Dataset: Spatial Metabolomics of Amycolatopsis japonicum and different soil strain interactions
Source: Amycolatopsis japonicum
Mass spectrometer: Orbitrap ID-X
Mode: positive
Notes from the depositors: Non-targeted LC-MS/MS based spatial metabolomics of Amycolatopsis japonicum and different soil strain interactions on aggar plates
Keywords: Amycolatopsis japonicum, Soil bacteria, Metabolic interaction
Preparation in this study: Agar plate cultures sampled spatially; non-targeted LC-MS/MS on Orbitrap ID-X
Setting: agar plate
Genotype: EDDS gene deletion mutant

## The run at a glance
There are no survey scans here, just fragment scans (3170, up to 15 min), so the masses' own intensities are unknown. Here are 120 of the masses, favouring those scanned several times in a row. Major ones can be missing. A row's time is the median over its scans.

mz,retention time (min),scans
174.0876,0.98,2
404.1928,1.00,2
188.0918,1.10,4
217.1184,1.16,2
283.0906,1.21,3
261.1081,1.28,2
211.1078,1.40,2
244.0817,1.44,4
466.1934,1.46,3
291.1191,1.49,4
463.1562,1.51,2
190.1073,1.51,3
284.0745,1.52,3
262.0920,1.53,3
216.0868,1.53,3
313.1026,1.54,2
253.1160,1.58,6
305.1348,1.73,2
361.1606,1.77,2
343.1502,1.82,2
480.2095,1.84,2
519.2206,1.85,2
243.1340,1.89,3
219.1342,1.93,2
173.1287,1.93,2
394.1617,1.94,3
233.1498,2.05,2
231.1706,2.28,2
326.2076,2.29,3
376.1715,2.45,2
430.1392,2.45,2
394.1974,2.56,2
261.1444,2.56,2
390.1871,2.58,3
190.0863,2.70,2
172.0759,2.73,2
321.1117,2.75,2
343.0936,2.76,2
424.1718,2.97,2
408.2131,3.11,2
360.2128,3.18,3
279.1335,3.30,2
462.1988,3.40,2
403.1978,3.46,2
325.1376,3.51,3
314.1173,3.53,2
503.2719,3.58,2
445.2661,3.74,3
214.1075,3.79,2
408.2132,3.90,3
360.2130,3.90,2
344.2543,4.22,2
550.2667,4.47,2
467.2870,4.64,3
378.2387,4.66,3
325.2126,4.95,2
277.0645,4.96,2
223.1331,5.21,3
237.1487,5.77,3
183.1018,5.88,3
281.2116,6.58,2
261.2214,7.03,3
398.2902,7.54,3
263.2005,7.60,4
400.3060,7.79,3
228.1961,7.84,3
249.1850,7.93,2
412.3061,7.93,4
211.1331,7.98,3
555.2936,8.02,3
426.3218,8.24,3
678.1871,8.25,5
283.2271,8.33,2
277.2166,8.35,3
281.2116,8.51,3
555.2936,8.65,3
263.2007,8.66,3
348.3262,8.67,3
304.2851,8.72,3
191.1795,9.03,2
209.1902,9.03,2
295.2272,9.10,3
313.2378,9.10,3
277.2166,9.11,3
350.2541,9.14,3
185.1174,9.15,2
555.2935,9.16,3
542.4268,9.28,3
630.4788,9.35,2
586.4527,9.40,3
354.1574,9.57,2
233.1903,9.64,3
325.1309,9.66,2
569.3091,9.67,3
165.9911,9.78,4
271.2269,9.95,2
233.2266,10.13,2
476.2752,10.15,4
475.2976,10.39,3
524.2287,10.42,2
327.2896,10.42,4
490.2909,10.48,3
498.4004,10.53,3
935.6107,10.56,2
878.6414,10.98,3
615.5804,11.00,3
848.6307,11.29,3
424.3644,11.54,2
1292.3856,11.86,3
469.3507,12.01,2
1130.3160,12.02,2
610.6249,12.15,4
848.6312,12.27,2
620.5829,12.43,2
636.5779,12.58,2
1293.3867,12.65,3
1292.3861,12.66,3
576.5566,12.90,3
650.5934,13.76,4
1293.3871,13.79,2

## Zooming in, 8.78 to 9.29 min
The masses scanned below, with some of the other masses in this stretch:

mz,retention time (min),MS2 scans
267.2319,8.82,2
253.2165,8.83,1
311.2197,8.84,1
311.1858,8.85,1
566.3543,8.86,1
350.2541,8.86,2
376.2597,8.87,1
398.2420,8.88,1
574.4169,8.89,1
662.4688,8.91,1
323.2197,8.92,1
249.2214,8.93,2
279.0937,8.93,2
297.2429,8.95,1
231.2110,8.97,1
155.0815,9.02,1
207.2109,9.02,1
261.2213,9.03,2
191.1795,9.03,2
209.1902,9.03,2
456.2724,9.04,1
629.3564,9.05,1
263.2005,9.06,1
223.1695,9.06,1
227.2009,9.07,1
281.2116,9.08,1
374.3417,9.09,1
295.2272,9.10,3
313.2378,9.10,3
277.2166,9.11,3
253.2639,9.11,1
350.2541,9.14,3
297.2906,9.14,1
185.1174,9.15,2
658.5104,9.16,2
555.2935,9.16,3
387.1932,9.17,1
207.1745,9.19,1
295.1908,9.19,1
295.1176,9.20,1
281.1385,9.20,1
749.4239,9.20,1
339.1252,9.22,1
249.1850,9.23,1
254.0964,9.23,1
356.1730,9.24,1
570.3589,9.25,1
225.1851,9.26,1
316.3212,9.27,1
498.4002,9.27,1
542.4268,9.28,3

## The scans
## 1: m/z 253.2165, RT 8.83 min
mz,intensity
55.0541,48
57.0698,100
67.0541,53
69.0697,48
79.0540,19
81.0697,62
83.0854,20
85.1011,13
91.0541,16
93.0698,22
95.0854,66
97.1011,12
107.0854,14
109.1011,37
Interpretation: Ion formula C16H29O2+; adduct and structure open. Estimated probability 1.00. Class: Fatty Acyls.

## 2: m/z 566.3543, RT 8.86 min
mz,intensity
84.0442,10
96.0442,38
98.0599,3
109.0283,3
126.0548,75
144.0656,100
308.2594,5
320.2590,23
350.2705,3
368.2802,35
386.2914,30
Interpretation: Ion C27H52NO11+, likely [M+H]+ of C27H51NO11; structure open. Estimated probability 0.98. Class: Organooxygen compounds.

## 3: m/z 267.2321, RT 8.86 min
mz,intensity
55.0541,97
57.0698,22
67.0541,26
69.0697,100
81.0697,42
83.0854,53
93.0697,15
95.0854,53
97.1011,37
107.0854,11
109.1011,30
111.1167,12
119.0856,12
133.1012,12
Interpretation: Ion formula C17H31O2+; adduct and structure open. Estimated probability 1.00. Class: Fatty Acyls.

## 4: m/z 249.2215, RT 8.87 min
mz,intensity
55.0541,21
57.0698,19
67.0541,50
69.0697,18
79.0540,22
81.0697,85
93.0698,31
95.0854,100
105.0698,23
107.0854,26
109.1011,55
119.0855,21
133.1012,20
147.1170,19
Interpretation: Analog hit: FA 18:2 | [M+H-H2O]+ | delta -14.0157 | -CH2. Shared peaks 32, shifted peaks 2. That gives C17H29O+.

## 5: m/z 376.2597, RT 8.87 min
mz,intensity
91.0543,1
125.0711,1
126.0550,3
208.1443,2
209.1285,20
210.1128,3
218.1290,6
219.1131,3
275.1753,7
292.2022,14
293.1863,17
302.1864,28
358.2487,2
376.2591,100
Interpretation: Likely CC(C)(C)C(=O)Nc1cc(NC(=O)C(C)(C)C)cc(NC(=O)C(C)(C)C)c1 (C21H33N3O3, [M+H]+). Estimated probability 0.70. Class: Benzene and substituted derivatives.
Possible structures for C21H33N3O3 [M+H]+ (probability):
  70% CC(C)(C)C(=O)Nc1cc(NC(=O)C(C)(C)C)cc(NC(=O)C(C)(C)C)c1
  30% other

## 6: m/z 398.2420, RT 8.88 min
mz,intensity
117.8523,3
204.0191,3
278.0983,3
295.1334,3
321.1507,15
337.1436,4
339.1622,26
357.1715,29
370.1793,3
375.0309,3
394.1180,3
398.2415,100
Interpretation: Appears at about the same time as scan 5, and the two masses fit one molecule, C21H33N3O3, as [M+H]+ there and [M+Na]+ here. That would make the ion C21H33N3NaO3+.

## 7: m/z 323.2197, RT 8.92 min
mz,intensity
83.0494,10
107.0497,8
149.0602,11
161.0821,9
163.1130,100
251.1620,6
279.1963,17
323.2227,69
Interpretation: By mass alone: 161.0821 C8H9N4+, 83.0494 C5H7O+. No formula scored well. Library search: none.

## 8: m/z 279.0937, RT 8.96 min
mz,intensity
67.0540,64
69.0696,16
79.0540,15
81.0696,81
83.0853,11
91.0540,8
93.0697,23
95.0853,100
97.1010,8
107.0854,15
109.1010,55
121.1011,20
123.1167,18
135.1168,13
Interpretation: Ion formula C18H16OP+; adduct and structure open.

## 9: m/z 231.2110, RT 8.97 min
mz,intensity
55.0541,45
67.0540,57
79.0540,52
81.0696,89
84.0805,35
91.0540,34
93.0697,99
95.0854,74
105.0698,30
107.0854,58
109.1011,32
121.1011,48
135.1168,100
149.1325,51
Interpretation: By mass alone: 135.1168 C10H15+, 107.0854 C8H11+, 95.0854 C7H11+, 93.0697 C7H9+, 81.0696 C6H9+. No formula scored well. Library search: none.

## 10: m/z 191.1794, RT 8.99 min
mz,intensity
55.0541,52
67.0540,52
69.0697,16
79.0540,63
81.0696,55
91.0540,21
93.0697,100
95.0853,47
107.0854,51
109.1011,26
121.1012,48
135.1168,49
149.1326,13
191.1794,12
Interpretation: Ion formula C14H23+; adduct and structure open. Estimated probability 1.00.

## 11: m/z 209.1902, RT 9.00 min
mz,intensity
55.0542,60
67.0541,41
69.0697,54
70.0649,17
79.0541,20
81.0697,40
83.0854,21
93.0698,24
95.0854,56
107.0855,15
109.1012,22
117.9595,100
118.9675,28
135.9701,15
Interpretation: By mass alone: 95.0854 C7H11+, 81.0697 C6H9+, 69.0697 C5H9+, 67.0541 C5H7+, 55.0542 C4H7+. No formula scored well. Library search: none.

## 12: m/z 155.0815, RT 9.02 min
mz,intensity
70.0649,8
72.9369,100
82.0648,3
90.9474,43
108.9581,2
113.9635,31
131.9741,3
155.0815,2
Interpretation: Tentative composition C7H11N2O2+. Some main peaks are unassigned, so the spectrum may be mixed.

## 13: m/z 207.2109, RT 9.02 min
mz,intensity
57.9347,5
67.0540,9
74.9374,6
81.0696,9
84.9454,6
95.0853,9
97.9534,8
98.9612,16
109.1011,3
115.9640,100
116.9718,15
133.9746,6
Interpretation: Ion formula C15H27+; adduct and structure open. Some main peaks are unassigned, so the spectrum may be mixed.

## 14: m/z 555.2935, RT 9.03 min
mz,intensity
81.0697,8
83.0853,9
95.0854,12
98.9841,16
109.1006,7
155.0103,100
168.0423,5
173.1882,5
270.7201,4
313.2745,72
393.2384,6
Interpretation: Probably LPI 16:0, C25H49O12P, as [M+H-H2O]+. Estimated probability 0.80.

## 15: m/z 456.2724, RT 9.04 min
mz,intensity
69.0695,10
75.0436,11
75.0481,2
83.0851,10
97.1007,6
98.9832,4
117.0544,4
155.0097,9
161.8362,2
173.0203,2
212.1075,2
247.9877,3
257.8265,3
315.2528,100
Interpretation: Ion formula C20H43NO8P+; adduct and structure open. Estimated probability 0.99. Class: Glycerophospholipids.

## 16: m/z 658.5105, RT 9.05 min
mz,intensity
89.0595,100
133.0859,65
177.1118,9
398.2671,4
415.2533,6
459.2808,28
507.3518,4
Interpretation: Ion C33H72NO11+, likely [M+NH4]+ of C33H68O11; structure open. Estimated probability 0.78. Class: Organooxygen compounds.
Possible structures for C33H68O11 [M+NH4]+ (probability):
  23% C13-Alcohol-10-ethoxylate, CCCCCCCCCCCCCOCCOCCOCCOCCOCCOCCOCCOCCOCCOCCO
  20% CCCCCCCCCCCC(C)OCCOCCOCCOCCOCCOCCOCCOCCOCCOCCO
  5% CC(C)CCCCCCCCCCOCCOCCOCCOCCOCCOCCOCCOCCOCCOCCO
  52% other

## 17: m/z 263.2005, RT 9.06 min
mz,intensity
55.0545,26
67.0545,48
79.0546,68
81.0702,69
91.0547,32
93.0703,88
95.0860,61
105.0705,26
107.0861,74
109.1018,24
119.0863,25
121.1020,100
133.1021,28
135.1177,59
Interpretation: Ion formula C17H27O2+; adduct and structure open. Estimated probability 1.00.

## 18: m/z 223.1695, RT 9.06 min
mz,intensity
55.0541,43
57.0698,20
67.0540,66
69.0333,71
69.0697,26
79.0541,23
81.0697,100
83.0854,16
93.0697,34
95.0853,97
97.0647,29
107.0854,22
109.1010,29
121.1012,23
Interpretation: Ion formula C14H23O2+; adduct and structure open. Estimated probability 1.00.

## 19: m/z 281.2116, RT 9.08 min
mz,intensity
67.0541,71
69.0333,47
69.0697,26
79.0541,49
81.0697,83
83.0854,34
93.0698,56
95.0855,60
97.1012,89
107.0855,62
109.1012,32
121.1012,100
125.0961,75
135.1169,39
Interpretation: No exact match. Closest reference: FA 18:3;O2 ([M+H-H2O]+ 293.2111), shifted by -12.0000 (-C). 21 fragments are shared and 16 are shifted. Ion formula C17H29O3+. The scaffold is a hypothesis.

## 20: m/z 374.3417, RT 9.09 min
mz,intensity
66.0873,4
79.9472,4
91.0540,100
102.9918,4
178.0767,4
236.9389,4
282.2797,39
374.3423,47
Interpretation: Ion formula C25H44NO+; adduct and structure open. Estimated probability 0.98.
Possible structures (probability):
  27% n-benzyloctadecanamide, CCCCCCCCCCCCCCCCCC(=O)NCc1ccccc1 as [M+H]+
  16% benzyl-hexadecanoyl-dimethylazanium, CCCCCCCCCCCCCCCC(=O)[N+](C)(C)Cc1ccccc1 as [M]+
  57% other

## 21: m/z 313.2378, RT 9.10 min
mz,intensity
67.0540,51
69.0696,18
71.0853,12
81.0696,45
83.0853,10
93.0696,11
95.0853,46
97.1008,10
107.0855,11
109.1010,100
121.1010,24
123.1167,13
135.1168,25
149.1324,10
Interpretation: Ion C18H33O4+, likely [M+H]+ of C18H32O4; structure open. Estimated probability 0.73.

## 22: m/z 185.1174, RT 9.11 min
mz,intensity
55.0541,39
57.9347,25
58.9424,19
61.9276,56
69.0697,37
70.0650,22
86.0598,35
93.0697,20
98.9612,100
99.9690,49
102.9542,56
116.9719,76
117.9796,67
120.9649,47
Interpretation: By mass alone: 93.0697 C7H9+, 69.0697 C5H9+, 55.0541 C4H7+. No formula scored well. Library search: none.

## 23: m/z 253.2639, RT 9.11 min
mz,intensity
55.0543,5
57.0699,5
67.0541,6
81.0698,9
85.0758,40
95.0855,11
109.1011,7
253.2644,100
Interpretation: Ion C16H33N2+, likely [M+H]+ of C16H32N2; structure open. Estimated probability 0.78.

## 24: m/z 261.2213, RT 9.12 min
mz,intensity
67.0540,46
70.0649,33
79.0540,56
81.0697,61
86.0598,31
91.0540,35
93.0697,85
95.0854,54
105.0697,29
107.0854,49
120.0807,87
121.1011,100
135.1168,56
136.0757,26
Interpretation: By mass alone: 135.1168 C10H15+, 121.1011 C9H13+, 93.0697 C7H9+, 81.0697 C6H9+, 79.0540 C6H7+. No formula scored well. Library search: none.

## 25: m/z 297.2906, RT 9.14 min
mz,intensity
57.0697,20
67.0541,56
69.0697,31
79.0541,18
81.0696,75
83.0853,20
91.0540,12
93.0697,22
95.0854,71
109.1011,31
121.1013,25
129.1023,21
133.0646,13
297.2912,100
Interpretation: Tentative composition C18H37N2O+. Estimated probability 0.86.

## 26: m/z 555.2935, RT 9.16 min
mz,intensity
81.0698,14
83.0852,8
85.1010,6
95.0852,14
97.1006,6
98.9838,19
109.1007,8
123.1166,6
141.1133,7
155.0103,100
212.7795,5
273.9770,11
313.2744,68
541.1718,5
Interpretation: Probably LPI 16:0, C25H49O12P, as [M+H-H2O]+. Estimated probability 0.80.

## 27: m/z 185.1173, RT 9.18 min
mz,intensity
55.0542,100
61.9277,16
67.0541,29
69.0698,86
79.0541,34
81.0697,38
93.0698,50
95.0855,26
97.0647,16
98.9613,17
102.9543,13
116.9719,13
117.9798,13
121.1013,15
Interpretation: Ion formula C10H17O3+; adduct and structure open. Estimated probability 1.00.

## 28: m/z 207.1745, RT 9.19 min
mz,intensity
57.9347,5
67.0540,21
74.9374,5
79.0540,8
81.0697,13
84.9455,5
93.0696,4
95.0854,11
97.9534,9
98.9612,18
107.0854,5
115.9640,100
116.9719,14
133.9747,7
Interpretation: Ion C14H23O+, likely [M+H]+ of C14H22O; structure open. Some main peaks are unassigned, so the spectrum may be mixed.

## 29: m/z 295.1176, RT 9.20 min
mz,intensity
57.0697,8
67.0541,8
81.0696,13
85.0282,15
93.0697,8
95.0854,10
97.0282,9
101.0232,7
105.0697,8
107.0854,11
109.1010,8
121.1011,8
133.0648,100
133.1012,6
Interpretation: Ion formula C15H19O6+; adduct and structure open. Estimated probability 0.99.

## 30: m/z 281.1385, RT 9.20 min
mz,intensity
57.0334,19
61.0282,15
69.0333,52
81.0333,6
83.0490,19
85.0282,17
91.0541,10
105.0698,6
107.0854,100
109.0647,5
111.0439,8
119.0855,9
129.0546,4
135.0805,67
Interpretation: Ion formula C15H21O5+; adduct and structure open. Estimated probability 1.00.
Possible structures for C15H22O6 [M+H-H2O]+ (probability):
  27% Cc1ccc(C2OC(CO)C(O)C(C(O)CO)O2)cc1C
  9% Cc1ccc(C2OCC(O)C(C(O)C(O)CO)O2)cc1C
  7% Cc1ccc(C2OCC(O)C(C(O)C(O)CO)O2)c(C)c1
  57% other

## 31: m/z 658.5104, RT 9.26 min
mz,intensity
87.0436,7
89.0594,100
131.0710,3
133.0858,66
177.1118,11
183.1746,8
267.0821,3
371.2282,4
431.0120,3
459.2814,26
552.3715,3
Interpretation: Ion C33H72NO11+, likely [M+NH4]+ of C33H68O11; structure open. Estimated probability 0.78. Class: Organooxygen compounds.
Possible structures for C33H68O11 [M+NH4]+ (probability):
  23% C13-Alcohol-10-ethoxylate, CCCCCCCCCCCCCOCCOCCOCCOCCOCCOCCOCCOCCOCCOCCO
  20% CCCCCCCCCCCC(C)OCCOCCOCCOCCOCCOCCOCCOCCOCCOCCO
  5% CC(C)CCCCCCCCCCOCCOCCOCCOCCOCCOCCOCCOCCOCCOCCO
  52% other

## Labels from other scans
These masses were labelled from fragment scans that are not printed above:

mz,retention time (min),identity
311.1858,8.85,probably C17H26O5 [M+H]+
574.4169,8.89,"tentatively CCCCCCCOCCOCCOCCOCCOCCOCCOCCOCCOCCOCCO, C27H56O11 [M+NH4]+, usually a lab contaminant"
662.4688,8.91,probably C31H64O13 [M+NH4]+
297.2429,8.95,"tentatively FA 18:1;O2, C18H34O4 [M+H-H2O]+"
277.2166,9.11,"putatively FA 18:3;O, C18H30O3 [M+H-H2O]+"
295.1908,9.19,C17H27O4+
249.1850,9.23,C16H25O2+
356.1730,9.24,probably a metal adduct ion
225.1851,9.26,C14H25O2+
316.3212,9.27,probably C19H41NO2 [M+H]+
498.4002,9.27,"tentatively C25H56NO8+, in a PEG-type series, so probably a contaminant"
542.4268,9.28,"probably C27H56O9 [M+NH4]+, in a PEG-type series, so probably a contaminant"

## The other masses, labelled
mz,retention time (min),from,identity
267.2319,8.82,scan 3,C17H31O2+
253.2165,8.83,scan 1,C16H29O2+
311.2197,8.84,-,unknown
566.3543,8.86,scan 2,probably C27H51NO11 [M+H]+
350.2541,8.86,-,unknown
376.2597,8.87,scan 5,"likely CC(C)(C)C(=O)Nc1cc(NC(=O)C(C)(C)C)cc(NC(=O)C(C)(C)C)c1, C21H33N3O3 [M+H]+, usually a lab contaminant"
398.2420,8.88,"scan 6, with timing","probably [M+Na]+ of the molecule that gives 376.2597 (C21H33N3O3), usually a lab contaminant"
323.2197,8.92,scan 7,unknown
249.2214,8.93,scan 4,C17H29O+
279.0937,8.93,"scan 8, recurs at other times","probably C18H16OP+ (perhaps background, or a peak's tail)"
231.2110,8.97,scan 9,unknown
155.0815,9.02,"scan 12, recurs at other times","tentatively C7H11N2O2+ (the spectrum may be mixed) (perhaps background, or a peak's tail)"
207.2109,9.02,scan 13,probably C15H27+ (the spectrum may be mixed)
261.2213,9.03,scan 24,unknown
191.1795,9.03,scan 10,C14H23+
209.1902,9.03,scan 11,unknown
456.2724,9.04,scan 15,C20H43NO8P+
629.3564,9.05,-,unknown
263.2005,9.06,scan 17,C17H27O2+
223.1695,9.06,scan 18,C14H23O2+
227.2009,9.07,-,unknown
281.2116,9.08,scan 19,C17H29O3+
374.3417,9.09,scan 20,C25H44NO+
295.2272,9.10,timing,probably [M+H]+ of the molecule that gives 277.2166 (putatively FA 18:3;O)
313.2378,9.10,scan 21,probably C18H32O4 [M+H]+
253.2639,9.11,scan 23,probably C16H32N2 [M+H]+
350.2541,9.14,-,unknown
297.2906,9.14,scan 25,tentatively C18H37N2O+
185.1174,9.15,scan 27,C10H17O3+
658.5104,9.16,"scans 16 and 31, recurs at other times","probably C33H68O11 [M+NH4]+ (perhaps background, or a peak's tail)"
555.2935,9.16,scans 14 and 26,"likely LPI 16:0, C25H49O12P [M+H-H2O]+"
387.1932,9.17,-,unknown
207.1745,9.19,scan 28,probably C14H22O [M+H]+ (the spectrum may be mixed)
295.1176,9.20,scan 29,C15H19O6+
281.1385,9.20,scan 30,C15H21O5+
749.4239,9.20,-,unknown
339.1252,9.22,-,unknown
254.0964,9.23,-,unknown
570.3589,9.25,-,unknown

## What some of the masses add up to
- At 8.87 min, 2 masses probably come from one molecule, likely CC(C)(C)C(=O)Nc1cc(NC(=O)C(C)(C)C)cc(NC(=O)C(C)(C)C)c1 (C21H33N3O3), usually a lab contaminant: 376.2597 [M+H]+ and 398.2420 [M+Na]+.
- At 9.11 min, 2 masses probably come from one molecule, putatively FA 18:3;O (C18H30O3): 277.2166 [M+H-H2O]+ and 295.2272 [M+H]+.